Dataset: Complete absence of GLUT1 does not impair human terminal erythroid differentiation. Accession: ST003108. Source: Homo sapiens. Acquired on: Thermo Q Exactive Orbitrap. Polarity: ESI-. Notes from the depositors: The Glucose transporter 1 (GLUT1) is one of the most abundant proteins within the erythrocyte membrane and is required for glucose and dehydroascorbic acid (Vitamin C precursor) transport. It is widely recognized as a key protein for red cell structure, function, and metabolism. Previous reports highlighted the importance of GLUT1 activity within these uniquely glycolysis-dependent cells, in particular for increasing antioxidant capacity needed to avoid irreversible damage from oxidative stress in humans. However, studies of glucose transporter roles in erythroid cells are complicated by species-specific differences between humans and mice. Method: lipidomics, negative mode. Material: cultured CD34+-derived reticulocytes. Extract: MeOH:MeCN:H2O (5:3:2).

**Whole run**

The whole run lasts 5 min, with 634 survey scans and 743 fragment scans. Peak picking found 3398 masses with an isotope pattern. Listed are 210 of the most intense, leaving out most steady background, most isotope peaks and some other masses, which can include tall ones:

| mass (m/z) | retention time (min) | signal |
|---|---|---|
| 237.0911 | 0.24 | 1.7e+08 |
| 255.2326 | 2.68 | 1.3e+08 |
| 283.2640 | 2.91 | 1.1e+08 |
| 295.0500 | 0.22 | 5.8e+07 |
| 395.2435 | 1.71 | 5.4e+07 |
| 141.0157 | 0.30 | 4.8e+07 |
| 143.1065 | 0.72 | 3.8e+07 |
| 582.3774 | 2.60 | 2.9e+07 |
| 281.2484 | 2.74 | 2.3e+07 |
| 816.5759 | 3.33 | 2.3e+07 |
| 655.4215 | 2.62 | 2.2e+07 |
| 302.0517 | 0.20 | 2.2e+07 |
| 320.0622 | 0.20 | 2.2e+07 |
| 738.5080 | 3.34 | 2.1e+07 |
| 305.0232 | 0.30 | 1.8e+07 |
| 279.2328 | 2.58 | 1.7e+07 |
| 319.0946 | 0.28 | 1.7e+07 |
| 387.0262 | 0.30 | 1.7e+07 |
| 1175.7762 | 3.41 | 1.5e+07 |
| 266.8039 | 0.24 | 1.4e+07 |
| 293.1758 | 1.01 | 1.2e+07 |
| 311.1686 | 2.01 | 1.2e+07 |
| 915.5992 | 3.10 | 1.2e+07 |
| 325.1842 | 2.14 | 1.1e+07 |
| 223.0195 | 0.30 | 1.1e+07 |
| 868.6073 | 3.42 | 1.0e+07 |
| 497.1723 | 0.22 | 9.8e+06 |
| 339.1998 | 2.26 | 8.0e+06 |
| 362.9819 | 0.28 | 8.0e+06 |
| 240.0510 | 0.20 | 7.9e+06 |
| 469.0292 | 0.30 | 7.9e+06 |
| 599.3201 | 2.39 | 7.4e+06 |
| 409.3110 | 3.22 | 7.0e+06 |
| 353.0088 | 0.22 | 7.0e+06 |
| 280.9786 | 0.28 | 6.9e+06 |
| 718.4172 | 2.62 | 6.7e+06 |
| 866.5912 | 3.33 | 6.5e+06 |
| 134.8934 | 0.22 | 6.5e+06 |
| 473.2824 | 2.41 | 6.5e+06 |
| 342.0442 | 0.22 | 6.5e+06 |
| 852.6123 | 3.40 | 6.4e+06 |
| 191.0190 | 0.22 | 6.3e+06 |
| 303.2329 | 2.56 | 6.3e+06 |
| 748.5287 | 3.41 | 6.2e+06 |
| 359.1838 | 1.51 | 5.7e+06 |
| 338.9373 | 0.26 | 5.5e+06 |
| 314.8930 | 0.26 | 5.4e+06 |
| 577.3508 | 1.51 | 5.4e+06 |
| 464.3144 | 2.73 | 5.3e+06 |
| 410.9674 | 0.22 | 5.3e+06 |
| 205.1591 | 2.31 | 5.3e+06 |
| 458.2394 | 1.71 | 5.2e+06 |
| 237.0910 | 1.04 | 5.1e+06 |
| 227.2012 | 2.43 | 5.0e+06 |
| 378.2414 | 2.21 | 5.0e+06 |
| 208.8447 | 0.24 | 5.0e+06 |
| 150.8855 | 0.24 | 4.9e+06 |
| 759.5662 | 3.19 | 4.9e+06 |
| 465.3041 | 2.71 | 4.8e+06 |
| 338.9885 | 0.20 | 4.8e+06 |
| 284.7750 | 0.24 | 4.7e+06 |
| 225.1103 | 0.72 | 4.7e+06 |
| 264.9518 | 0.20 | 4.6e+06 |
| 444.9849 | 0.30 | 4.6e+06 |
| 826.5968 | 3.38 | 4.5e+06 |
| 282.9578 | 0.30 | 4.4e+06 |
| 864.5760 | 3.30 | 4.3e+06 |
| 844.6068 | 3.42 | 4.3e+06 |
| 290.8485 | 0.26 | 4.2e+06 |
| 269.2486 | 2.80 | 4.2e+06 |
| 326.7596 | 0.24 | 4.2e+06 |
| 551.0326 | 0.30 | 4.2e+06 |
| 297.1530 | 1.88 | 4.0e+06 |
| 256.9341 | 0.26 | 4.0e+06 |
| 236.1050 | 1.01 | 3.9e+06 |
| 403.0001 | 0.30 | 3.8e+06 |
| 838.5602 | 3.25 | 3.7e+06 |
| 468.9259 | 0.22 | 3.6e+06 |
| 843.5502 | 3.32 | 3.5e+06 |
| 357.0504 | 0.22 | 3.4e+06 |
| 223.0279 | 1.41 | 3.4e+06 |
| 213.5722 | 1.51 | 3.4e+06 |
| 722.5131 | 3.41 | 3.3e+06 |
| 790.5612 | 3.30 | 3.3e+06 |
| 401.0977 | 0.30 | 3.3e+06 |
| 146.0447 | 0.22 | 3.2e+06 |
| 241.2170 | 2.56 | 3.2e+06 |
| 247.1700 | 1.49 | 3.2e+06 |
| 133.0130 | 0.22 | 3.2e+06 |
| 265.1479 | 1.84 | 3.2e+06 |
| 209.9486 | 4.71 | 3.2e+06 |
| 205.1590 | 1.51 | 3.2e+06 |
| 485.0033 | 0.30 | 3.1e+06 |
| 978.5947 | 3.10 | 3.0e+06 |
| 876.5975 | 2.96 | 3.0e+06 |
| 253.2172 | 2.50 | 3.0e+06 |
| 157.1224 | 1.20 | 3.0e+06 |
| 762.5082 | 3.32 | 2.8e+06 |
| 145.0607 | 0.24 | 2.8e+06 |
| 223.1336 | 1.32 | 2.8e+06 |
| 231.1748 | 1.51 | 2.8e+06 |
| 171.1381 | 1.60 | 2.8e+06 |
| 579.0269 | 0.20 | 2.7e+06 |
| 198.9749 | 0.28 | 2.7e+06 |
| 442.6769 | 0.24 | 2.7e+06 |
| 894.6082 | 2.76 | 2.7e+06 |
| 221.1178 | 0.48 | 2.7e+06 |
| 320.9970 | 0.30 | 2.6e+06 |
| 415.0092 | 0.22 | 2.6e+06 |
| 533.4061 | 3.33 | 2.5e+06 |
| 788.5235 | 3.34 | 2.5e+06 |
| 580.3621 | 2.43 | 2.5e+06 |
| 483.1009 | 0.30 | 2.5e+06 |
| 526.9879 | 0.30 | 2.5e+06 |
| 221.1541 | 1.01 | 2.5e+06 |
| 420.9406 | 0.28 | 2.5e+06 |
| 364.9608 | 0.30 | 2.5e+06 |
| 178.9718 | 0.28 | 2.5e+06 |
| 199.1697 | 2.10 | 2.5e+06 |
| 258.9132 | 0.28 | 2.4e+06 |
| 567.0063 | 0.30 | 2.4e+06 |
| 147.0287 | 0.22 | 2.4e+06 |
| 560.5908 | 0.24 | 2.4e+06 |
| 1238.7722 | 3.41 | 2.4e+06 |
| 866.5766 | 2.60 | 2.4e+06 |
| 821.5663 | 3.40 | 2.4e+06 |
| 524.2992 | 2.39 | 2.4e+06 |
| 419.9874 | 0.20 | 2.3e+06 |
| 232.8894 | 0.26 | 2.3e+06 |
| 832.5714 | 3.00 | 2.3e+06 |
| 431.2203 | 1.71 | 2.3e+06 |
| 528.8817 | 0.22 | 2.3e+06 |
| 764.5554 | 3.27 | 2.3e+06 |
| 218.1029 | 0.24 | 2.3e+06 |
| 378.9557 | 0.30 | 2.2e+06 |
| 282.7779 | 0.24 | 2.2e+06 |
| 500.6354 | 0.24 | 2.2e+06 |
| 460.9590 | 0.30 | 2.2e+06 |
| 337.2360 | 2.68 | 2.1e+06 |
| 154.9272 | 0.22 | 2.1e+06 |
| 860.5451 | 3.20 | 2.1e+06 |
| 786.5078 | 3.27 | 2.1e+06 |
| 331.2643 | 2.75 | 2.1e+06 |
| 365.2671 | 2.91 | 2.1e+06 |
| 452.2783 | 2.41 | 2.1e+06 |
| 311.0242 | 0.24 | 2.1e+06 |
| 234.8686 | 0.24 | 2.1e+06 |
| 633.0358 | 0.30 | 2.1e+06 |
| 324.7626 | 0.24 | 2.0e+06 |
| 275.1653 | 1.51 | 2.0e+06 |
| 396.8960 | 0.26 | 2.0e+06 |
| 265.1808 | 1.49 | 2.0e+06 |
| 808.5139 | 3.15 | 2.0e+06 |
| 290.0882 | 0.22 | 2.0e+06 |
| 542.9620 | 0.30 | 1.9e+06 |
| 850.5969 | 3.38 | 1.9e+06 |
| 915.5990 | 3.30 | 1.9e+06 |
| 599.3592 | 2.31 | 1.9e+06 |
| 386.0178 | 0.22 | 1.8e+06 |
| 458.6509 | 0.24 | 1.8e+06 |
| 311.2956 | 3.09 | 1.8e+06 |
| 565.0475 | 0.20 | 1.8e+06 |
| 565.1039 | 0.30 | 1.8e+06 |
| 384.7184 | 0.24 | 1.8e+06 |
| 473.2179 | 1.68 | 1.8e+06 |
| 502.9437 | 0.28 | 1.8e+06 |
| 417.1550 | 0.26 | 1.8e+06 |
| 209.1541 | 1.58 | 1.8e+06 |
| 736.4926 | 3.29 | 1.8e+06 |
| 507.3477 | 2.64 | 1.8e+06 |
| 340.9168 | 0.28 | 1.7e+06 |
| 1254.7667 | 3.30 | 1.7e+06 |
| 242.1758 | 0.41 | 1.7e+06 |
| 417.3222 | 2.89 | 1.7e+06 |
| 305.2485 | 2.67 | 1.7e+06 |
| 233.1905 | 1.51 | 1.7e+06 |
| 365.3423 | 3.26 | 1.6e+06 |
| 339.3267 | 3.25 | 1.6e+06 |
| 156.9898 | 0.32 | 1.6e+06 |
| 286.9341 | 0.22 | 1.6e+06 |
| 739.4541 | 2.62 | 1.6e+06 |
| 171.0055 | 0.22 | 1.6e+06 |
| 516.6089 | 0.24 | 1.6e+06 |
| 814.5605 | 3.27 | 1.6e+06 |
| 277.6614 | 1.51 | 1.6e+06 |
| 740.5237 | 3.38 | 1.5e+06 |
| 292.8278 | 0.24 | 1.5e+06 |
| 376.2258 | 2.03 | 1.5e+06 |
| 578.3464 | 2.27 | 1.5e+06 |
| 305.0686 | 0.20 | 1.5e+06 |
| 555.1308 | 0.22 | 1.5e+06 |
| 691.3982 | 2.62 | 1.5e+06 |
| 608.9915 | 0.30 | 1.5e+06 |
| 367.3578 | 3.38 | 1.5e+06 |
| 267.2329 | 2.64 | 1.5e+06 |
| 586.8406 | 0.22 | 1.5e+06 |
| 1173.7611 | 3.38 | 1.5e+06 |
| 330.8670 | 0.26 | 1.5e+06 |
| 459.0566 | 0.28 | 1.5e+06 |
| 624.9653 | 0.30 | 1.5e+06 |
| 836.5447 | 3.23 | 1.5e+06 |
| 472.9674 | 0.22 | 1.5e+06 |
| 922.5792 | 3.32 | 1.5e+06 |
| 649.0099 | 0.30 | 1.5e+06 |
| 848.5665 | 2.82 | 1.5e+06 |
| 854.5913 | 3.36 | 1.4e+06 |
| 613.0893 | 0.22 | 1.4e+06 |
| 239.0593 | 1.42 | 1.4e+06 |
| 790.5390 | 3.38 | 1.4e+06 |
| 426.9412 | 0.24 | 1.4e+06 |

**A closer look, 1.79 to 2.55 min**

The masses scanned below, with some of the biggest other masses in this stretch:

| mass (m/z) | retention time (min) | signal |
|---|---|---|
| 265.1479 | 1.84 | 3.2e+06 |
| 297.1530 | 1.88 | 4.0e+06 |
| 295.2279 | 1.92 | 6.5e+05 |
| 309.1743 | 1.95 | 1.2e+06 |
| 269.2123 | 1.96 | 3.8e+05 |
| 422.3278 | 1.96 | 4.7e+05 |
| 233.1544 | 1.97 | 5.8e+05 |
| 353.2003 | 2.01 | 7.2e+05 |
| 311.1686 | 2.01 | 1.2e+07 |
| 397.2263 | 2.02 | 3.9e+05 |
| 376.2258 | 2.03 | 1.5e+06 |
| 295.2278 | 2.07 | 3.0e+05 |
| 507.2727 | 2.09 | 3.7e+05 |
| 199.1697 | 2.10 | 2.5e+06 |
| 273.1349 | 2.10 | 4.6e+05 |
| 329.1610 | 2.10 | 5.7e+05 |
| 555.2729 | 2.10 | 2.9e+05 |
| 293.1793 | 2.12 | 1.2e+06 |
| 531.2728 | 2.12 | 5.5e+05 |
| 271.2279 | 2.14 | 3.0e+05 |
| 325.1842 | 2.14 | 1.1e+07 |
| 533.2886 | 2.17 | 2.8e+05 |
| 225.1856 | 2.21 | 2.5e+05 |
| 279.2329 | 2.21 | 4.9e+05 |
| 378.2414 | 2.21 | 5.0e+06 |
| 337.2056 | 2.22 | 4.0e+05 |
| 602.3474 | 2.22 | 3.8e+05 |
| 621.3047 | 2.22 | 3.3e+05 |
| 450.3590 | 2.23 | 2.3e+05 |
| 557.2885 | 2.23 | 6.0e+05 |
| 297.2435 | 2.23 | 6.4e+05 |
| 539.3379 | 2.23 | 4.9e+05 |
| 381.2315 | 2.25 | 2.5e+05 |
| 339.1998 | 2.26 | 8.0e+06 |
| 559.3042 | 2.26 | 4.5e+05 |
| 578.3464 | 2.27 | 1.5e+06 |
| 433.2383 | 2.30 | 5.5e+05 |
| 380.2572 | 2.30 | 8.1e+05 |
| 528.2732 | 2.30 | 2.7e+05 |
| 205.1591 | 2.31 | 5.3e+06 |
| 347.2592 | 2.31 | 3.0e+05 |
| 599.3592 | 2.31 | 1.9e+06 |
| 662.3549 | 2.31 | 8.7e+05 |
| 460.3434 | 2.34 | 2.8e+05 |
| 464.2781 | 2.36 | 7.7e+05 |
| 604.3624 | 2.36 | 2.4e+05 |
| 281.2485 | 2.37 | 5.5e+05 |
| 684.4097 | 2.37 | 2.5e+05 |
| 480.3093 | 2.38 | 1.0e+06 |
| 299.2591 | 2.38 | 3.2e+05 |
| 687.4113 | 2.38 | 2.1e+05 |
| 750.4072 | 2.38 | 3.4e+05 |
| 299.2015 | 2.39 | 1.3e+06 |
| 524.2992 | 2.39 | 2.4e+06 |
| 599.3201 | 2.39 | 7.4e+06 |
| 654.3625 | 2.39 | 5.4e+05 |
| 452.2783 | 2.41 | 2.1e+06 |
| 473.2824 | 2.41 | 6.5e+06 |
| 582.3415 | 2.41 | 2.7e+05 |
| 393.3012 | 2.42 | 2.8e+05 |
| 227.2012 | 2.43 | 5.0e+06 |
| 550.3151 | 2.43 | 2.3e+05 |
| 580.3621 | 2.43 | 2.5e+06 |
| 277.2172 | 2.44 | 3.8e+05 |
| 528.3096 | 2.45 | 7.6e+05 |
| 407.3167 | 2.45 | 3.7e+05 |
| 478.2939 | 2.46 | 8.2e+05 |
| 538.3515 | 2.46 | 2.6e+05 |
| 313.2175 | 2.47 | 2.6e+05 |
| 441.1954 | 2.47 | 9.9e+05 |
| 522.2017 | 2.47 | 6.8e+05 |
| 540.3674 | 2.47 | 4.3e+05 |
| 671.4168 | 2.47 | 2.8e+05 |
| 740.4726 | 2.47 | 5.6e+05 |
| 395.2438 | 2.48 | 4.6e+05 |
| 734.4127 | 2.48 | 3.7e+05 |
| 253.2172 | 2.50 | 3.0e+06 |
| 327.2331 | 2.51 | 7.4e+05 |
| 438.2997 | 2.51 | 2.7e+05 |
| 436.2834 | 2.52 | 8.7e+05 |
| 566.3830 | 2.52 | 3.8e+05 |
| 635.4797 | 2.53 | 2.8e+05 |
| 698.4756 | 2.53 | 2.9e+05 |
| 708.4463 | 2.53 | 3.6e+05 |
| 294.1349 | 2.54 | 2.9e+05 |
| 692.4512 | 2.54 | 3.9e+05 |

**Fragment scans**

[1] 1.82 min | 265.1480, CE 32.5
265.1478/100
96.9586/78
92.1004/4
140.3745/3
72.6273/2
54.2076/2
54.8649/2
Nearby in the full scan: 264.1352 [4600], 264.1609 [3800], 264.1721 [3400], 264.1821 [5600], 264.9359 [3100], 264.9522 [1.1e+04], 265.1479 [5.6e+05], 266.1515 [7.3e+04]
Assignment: Likely formula C12H26O4S ([M-H]-, ion C12H25O4S-). This scan alone may not settle the call.
Annotated peaks:
  265.1478: C12H25O4S- precursor
  96.9586: HO4S-

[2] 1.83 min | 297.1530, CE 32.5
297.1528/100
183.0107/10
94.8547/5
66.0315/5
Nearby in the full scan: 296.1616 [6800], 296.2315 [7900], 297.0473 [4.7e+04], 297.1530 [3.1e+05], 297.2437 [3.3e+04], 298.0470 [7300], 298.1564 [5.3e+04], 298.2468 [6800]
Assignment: Ion formula probably C16H25O3S-.

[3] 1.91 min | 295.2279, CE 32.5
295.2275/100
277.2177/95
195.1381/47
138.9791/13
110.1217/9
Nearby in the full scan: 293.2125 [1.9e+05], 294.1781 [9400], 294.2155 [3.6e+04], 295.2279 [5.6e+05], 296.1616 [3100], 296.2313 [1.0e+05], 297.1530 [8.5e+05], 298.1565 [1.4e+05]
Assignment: Composition C18H31O3-; not identified further.

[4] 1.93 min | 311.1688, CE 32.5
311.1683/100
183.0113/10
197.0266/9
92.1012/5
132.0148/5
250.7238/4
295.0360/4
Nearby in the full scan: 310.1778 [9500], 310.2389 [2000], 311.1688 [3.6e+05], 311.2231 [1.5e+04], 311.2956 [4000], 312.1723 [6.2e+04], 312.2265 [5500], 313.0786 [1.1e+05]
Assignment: Ion formula probably C17H27O3S-.
Annotated peaks:
  311.1683: C17H27O3S- precursor
  197.0266: C9H9O3S-
  183.0113: C8H7O3S-
Candidates for C17H28O3S [M-H]-, with the chance of each:
  4-undecylbenzenesulfonic acid, CCCCCCCCCCCc1ccc(S(=O)(=O)O)cc1 (16%)
  not listed (84%)

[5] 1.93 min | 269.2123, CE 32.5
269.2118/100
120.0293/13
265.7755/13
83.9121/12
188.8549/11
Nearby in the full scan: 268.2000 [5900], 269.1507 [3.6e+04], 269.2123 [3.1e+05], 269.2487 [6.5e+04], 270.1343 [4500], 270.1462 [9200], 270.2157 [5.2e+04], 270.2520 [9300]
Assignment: Ion formula probably C16H29O3-.

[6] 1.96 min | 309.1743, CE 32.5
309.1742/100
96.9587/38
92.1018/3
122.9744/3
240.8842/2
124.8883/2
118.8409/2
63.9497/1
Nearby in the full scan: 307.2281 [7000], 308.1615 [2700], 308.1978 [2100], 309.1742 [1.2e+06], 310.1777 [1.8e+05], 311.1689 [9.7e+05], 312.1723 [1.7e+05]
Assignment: Likely formula C14H30O5S ([M-H]-, ion C14H29O5S-). This scan alone may not settle the call.
Annotated peaks:
  309.1742: C14H29O5S- precursor
  122.9744: C2H3O4S-
  96.9587: HO4S-

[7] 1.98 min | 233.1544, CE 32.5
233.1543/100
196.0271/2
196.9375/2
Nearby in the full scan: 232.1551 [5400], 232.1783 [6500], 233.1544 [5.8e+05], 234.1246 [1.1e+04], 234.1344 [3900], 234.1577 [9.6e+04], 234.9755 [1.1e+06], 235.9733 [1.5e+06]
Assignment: Ion formula probably C15H21O2-. This scan alone may not settle the call.

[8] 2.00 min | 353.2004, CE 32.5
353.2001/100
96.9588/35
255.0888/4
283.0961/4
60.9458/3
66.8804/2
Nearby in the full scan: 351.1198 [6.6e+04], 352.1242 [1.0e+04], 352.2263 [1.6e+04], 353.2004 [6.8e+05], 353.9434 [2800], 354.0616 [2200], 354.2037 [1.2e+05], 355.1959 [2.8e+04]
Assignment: Likely formula C16H34O6S ([M-H]-, ion C16H33O6S-).
Annotated peaks:
  353.2001: C16H33O6S- precursor
  255.0888: C9H19O6S- loss of C7H14
  96.9588: HO4S-

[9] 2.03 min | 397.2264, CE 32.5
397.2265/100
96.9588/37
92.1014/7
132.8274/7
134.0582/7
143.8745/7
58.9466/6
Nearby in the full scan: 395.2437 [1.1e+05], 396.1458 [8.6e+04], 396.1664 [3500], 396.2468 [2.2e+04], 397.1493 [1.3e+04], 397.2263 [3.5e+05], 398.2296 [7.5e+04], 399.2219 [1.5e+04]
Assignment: Ion formula probably C18H37O7S-.
Annotated peaks:
  397.2265: C18H37O7S- precursor
  96.9588: HO4S-
Candidates for C18H38O7S [M-H]-, with the chance of each:
  2-[2-(2-dodecoxyethoxy)ethoxy]ethyl hydrogen sulfate, CCCCCCCCCCCCOCCOCCOCCOS(=O)(=O)O (22%)
  9,10,18-trihydroxyoctadecan-8-yl hydrogen sulfate, CCCCCCCC(OS(=O)(=O)O)C(O)C(O)CCCCCCCCO (4%)
  not listed (74%)

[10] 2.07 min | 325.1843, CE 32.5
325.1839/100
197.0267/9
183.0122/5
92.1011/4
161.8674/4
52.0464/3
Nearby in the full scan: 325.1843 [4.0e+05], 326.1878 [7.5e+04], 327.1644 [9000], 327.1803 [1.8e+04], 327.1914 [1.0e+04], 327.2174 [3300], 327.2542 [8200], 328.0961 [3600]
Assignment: Likely formula C18H30O3S ([M-H]-, ion C18H29O3S-).

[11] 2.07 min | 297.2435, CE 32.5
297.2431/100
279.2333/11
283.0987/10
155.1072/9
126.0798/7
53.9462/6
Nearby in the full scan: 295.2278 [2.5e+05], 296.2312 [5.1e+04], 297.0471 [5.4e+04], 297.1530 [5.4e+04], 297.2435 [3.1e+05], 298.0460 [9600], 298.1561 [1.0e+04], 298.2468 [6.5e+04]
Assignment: Composition C18H33O3-; not identified further.

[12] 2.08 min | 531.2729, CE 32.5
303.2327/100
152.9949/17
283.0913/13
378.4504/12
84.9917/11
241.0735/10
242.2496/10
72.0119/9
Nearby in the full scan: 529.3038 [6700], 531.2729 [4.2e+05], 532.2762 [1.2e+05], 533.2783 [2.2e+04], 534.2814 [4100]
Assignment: Ion formula probably C26H44O9P-.

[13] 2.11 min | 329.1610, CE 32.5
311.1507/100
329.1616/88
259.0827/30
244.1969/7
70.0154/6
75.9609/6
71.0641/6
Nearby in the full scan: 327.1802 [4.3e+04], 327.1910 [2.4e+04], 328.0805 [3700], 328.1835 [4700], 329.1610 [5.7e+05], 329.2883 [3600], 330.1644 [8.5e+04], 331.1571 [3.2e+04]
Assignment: Formula candidates: C17H21N4O3- 0.14.

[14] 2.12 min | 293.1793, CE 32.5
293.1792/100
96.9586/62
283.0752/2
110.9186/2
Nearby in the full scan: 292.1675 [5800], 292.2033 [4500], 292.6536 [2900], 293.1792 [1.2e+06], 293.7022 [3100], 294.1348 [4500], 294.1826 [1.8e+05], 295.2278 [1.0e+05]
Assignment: Likely formula C14H30O4S ([M-H]-, ion C14H29O4S-).
Annotated peaks:
  293.1792: C14H29O4S- precursor
  96.9586: HO4S-
Candidates for C14H30O4S [M-H]-, with the chance of each:
  sodium-tetradecyl-sulfate, CCCCC(CC)CCC(CC(C)C)OS(=O)(=O)O (39%)
  Myristyl sulfate, CCCCCCCCCCCCCCOS(=O)(=O)O (8%)
  tetradecan-2-yl hydrogen sulfate, CCCCCCCCCCCCC(C)OS(=O)(=O)O (3%)
  not listed (50%)

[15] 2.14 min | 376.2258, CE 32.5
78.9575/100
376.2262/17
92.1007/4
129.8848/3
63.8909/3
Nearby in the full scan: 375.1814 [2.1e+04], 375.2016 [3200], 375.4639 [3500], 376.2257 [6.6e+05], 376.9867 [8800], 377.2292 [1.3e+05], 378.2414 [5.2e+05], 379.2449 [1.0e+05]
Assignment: Composition C18H35NO5P-; not identified further. This scan alone may not settle the call. Much of the strong signal is not assigned to this ion.

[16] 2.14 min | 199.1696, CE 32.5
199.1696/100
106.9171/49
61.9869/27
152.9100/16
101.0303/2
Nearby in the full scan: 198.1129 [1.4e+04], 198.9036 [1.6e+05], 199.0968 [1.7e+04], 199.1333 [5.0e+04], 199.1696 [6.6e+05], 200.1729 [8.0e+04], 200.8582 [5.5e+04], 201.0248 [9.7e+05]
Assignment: Ion formula probably C12H23O2-.

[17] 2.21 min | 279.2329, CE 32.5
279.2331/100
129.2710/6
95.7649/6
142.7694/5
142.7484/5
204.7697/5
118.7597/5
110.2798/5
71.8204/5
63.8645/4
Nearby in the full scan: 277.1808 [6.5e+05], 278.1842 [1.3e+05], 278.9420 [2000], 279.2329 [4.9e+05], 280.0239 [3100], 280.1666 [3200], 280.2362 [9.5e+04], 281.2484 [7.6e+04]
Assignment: Composition C18H31O2-; not identified further. Another ion of the same compound would help confirm this.

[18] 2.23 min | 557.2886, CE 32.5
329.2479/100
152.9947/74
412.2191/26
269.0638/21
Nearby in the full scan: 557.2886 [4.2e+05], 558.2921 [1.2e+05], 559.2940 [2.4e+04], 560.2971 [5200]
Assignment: Likely the lipid LPG 22:5 (C28H47O9P, [M-H]-).
Annotated peaks:
  329.2479: C22H33O2-
  152.9947: C3H6O5P-

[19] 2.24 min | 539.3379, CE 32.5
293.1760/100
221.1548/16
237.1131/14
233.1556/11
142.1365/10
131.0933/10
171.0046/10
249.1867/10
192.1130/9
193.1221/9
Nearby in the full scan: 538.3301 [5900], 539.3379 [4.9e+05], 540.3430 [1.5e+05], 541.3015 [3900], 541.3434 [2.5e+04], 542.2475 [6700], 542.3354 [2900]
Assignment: Ion formula probably C33H47O6-. Another ion of the same compound would help confirm this.

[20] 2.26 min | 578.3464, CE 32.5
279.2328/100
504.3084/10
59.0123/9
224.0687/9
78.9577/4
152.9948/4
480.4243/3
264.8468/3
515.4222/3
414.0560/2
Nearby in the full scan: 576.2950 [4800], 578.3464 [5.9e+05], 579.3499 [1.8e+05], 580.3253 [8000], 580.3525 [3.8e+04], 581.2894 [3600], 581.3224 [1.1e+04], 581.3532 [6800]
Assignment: Ion formula probably C28H53NO9P-.

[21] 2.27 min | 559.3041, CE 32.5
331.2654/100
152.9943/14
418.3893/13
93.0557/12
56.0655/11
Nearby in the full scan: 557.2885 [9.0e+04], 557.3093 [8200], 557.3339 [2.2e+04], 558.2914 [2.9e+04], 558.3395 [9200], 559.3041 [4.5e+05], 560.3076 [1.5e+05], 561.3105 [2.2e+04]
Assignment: Ion formula probably C28H48O9P-.

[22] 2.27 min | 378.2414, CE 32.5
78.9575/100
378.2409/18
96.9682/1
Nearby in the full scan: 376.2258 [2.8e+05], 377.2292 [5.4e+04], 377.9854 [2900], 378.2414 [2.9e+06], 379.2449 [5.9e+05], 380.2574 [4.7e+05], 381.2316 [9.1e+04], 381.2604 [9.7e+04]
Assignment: Composition C18H37NO5P-; not identified further. This scan alone may not settle the call. Much of the strong signal is not assigned to this ion.

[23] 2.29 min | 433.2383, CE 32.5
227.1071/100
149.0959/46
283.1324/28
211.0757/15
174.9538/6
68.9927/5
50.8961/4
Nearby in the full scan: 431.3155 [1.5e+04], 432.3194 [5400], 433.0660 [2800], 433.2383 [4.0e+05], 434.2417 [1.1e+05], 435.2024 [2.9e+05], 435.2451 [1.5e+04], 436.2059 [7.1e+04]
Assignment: Level 4: C28H34O4 | [M-H]-.
Annotated peaks:
  283.1324: C18H19O3-
  227.1071: C15H15O2-
  211.0757: C14H11O2-
  149.0959: C10H13O-

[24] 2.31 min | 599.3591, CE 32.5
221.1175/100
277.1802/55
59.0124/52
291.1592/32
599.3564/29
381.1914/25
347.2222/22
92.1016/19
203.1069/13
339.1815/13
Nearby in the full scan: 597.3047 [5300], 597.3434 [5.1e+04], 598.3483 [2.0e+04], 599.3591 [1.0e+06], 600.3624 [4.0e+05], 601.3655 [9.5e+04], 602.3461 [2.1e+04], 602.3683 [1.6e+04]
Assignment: Likely formula C35H52O8 ([M-H]-, ion C35H51O8-).
Annotated peaks:
  599.3564: C35H51O8- precursor
  291.1592: C17H23O4-
  277.1802: C17H25O3-
  221.1175: C13H17O3-
  203.1069: C13H15O2-
Candidates for C35H52O8 [M-H]-, with the chance of each:
  CC(C)(C)c1cc(CCC(=O)OCC(CO)(CO)COC(=O)CCc2cc(C(C)(C)C)c(O)c(C(C)(C)C)c2)ccc1O (in silico) (16%)
  not listed (84%)

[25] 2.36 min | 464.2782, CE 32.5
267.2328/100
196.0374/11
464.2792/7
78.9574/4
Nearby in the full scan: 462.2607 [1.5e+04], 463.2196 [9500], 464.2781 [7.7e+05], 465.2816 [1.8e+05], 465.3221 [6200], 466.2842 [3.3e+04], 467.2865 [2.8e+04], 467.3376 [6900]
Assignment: Composition C22H43NO7P-; not identified further.

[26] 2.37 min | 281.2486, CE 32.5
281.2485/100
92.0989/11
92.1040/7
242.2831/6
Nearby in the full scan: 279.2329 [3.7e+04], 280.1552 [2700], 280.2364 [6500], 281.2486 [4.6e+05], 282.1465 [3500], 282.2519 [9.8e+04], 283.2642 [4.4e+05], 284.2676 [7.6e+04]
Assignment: Composition C18H33O2-; not identified further. May be an in-source fragment.

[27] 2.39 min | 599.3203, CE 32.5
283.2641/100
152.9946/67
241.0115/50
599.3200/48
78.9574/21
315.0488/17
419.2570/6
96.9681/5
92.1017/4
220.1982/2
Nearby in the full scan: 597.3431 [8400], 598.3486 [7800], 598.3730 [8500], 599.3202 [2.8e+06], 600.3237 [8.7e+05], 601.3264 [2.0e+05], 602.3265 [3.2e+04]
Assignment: LPI 18:0, C27H53O12P, [M-H]-; lysophosphatidylinositol by its class-specific fragments. The spectrum gives chain length, not branching or attachment site.
Annotated peaks:
  599.3200: C27H52O12P- precursor
  241.0115: C6H10O8P-
  152.9946: C3H6O5P-

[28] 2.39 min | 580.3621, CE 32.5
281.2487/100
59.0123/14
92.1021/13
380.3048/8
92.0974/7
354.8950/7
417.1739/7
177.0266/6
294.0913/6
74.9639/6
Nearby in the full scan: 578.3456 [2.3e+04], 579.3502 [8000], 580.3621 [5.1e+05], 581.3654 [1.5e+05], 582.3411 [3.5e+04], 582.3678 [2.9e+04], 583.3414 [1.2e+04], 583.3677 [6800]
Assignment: Composition C28H55NO9P-; not identified further. This scan alone may not settle the call.

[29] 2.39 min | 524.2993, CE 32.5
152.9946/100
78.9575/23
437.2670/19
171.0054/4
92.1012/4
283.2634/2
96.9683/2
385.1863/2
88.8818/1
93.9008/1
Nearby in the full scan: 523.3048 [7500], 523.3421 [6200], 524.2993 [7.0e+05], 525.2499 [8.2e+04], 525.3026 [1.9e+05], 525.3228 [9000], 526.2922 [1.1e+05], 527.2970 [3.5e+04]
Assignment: Lipid LPS 18:0 (C24H48NO9P, [M-H]-), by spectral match. Branching and the place of the chain on the backbone are not determined.
Annotated peaks:
  283.2634: C18H35O2-
  171.0054: C3H8O6P-
  152.9946: C3H6O5P-

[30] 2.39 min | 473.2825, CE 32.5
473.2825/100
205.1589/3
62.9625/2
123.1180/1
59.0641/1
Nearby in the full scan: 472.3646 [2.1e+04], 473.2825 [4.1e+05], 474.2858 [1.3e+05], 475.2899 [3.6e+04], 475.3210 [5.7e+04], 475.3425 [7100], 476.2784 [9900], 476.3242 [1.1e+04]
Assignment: Ion formula probably C28H42O4P-.
Annotated peaks:
  473.2825: C28H42O4P- precursor
  205.1589: C14H21O-
  123.1180: C9H15-
Candidates for C28H43O4P [M-H]-, with the chance of each:
  CC(C)(C)CC(C)(C)c1ccc(OP(=O)(O)Oc2ccc(C(C)(C)CC(C)(C)C)cc2)cc1 (33%)
  bis(2,3-dibutylphenyl) hydrogen phosphate, CCCCc1cccc(OP(=O)(O)Oc2cccc(CCCC)c2CCCC)c1CCCC (11%)
  bis(4-octylphenyl) hydrogen phosphate, CCCCCCCCc1ccc(OP(=O)(O)Oc2ccc(CCCCCCCC)cc2)cc1 (10%)
  bis[4-(2,4,4-trimethylpentyl)phenyl] hydrogen phosphate, CC(Cc1ccc(OP(=O)(O)Oc2ccc(CC(C)CC(C)(C)C)cc2)cc1)CC(C)(C)C (4%)
  bis[4-(2-methylheptan-2-yl)phenyl] hydrogen phosphate, CCCCCC(C)(C)c1ccc(OP(=O)(O)Oc2ccc(C(C)(C)CCCCC)cc2)cc1 (4%)
  not listed (38%)

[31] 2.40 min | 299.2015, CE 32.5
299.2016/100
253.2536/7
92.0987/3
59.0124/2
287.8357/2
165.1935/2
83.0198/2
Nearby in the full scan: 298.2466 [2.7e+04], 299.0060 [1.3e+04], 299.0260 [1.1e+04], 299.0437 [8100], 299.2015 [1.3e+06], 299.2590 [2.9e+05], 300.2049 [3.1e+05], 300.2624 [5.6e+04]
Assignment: Ion formula probably C20H27O2-. This scan alone may not settle the call.

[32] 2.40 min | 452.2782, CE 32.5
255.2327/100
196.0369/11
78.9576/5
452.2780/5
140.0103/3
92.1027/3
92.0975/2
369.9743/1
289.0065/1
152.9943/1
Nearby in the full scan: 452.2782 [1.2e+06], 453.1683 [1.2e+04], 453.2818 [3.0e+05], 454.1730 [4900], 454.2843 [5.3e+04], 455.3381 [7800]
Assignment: LPE 16:0, C21H44NO7P, [M-H]-; lysophosphatidylethanolamine by its class-specific fragments.
Annotated peaks:
  452.2780: C21H43NO7P- precursor
  196.0369: C5H11NO5P-

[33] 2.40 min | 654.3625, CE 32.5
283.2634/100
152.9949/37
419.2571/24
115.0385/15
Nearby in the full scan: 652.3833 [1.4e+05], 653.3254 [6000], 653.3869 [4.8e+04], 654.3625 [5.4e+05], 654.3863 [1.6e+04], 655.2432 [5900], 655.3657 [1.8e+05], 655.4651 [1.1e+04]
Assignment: Tentatively the lipid PS 23:0 (C29H56NO10P, [M+HCOO]-).
Annotated peaks:
  283.2634: C18H35O2-
  152.9949: C3H6O5P-
  115.0385: C5H7O3-

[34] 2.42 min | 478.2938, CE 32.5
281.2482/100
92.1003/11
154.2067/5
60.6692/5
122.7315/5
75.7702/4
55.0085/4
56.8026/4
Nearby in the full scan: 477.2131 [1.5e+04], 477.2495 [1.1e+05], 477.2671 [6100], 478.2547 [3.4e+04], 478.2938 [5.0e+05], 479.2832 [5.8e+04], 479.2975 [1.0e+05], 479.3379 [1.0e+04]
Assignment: Ion formula probably C23H45NO7P-.

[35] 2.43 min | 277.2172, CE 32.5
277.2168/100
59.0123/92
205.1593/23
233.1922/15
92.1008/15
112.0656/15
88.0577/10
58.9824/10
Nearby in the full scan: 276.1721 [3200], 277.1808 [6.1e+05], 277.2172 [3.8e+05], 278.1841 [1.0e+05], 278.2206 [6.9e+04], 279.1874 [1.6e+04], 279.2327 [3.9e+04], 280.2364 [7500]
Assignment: Ion formula probably C18H29O2-. May be an in-source fragment. The spectrum may be mixed.

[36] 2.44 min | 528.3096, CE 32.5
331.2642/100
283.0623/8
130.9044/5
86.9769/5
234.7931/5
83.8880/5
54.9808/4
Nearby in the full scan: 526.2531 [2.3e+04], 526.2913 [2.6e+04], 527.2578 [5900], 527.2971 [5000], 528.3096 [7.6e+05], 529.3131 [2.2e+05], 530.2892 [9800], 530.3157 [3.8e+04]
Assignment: Ion formula probably C27H47NO7P-.

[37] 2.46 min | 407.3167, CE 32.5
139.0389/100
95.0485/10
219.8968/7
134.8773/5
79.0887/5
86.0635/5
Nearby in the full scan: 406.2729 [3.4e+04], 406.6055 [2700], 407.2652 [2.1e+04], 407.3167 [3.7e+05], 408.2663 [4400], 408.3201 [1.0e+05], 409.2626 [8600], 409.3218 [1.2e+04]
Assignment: Ion formula probably C25H43O4-.
Annotated peaks:
  139.0389: C7H7O3-

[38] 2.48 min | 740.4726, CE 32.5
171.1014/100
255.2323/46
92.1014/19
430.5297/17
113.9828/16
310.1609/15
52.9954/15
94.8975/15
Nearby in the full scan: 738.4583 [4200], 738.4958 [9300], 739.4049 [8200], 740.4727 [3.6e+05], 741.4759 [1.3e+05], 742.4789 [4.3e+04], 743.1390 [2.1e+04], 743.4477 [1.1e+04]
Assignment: Formula candidates: C43H66NO9- 0.14.

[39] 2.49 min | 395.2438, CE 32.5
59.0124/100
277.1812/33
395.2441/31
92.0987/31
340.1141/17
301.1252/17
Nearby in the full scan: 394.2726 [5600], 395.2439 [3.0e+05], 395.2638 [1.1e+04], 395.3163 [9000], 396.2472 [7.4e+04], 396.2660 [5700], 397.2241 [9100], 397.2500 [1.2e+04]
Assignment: Ion formula probably C22H35O6-.

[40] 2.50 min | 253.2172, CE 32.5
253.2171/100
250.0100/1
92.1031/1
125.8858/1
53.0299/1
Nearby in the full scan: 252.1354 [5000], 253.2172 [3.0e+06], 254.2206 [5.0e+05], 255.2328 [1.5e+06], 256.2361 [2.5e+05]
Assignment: Composition C16H29O2-; not identified further.

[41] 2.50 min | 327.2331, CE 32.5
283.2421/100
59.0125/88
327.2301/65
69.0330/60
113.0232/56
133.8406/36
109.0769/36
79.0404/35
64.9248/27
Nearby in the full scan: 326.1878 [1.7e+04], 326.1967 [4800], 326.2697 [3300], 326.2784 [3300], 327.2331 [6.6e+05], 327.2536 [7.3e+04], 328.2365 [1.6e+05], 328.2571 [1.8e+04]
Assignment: Likely formula C22H32O2 ([M-H]-, ion C22H31O2-).

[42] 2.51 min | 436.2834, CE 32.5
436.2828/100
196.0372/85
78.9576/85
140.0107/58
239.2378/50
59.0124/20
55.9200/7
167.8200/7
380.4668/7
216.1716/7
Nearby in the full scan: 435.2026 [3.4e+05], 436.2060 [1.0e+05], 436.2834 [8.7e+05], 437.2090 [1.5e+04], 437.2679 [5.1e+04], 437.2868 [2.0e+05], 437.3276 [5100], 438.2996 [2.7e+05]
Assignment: Composition C21H43NO6P-; not identified further.

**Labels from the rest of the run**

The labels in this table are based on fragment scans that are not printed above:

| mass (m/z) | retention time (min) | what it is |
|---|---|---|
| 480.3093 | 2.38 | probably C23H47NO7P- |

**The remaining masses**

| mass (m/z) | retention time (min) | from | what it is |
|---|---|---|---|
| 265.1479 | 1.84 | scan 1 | probably C12H26O4S [M-H]- |
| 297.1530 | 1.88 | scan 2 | tentatively C16H25O3S- |
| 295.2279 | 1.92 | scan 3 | probably C18H31O3- |
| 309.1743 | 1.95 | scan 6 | probably C14H30O5S [M-H]- |
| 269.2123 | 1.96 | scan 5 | tentatively C16H29O3- |
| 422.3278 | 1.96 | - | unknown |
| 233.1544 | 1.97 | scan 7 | tentatively C15H21O2- |
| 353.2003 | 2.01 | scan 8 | probably C16H34O6S [M-H]- |
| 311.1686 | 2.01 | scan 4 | tentatively C17H27O3S- |
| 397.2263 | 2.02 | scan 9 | tentatively C18H37O7S- |
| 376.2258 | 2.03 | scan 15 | probably C18H35NO5P- (the spectrum may be mixed) |
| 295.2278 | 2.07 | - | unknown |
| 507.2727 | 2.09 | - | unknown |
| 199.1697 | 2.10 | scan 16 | tentatively C12H23O2- |
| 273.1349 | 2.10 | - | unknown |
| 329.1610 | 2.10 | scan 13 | unknown |
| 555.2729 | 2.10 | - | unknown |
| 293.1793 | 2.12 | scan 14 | probably C14H30O4S [M-H]- |
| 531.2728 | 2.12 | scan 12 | tentatively C26H44O9P- |
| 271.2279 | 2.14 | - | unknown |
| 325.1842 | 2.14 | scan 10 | probably C18H30O3S [M-H]- |
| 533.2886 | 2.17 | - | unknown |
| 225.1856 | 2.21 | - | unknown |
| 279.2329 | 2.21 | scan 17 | probably C18H31O2- |
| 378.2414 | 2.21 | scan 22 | probably C18H37NO5P- (the spectrum may be mixed) |
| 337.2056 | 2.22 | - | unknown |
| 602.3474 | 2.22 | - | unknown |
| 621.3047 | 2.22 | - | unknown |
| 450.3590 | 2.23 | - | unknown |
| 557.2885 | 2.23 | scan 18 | likely LPG 22:5, C28H47O9P [M-H]- |
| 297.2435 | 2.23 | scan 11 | probably C18H33O3- |
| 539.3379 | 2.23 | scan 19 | tentatively C33H47O6- |
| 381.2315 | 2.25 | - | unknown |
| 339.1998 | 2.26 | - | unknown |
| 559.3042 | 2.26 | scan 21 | tentatively C28H48O9P- |
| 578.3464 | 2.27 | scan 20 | tentatively C28H53NO9P- |
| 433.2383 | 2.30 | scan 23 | probably C28H34O4 [M-H]- |
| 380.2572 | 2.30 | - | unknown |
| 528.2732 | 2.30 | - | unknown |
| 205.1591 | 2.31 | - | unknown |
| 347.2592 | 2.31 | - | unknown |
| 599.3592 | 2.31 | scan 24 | probably C35H52O8 [M-H]- |
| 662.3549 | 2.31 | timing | probably [M+NO3]- of the molecule that gives 599.3592 (C35H52O8) |
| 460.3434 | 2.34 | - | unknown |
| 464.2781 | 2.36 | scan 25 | probably C22H43NO7P- |
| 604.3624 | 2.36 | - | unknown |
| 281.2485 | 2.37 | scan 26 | probably C18H33O2- |
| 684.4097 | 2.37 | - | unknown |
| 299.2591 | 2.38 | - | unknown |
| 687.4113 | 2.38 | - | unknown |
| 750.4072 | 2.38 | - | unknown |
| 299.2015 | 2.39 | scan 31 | tentatively C20H27O2- |
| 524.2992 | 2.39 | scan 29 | putatively LPS 18:0, C24H48NO9P [M-H]- |
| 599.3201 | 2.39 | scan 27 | LPI 18:0, C27H53O12P [M-H]- |
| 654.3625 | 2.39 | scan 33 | tentatively PS 23:0, C29H56NO10P [M+HCOO]- |
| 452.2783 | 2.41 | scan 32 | LPE 16:0, C21H44NO7P [M-H]- |
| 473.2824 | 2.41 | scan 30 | tentatively C28H42O4P- |
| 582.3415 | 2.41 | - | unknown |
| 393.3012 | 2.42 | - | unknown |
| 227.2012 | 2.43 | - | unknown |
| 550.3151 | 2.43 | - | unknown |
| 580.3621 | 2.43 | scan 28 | probably C28H55NO9P- |
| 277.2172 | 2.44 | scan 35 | tentatively C18H29O2- (the spectrum may be mixed) |
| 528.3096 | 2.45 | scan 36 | tentatively C27H47NO7P- |
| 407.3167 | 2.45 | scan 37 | tentatively C25H43O4- |
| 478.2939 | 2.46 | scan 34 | tentatively C23H45NO7P- |
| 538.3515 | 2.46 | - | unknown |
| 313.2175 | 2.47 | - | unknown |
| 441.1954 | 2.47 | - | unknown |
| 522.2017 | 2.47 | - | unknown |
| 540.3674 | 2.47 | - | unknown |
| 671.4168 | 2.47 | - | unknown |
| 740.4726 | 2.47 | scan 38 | unknown |
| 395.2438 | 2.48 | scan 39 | tentatively C22H35O6- |
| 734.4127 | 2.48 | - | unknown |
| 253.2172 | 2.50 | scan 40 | probably C16H29O2- |
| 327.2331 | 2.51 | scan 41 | probably C22H32O2 [M-H]- |
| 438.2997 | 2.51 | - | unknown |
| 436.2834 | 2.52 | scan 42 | probably C21H43NO6P- |
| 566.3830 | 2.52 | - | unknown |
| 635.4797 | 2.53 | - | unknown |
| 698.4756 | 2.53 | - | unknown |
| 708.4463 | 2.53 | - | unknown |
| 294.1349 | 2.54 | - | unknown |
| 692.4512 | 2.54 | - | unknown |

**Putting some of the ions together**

- At 2.31 min, 2 masses probably come from one molecule, C35H52O8: 599.3592 [M-H]- and 662.3549 [M+NO3]-.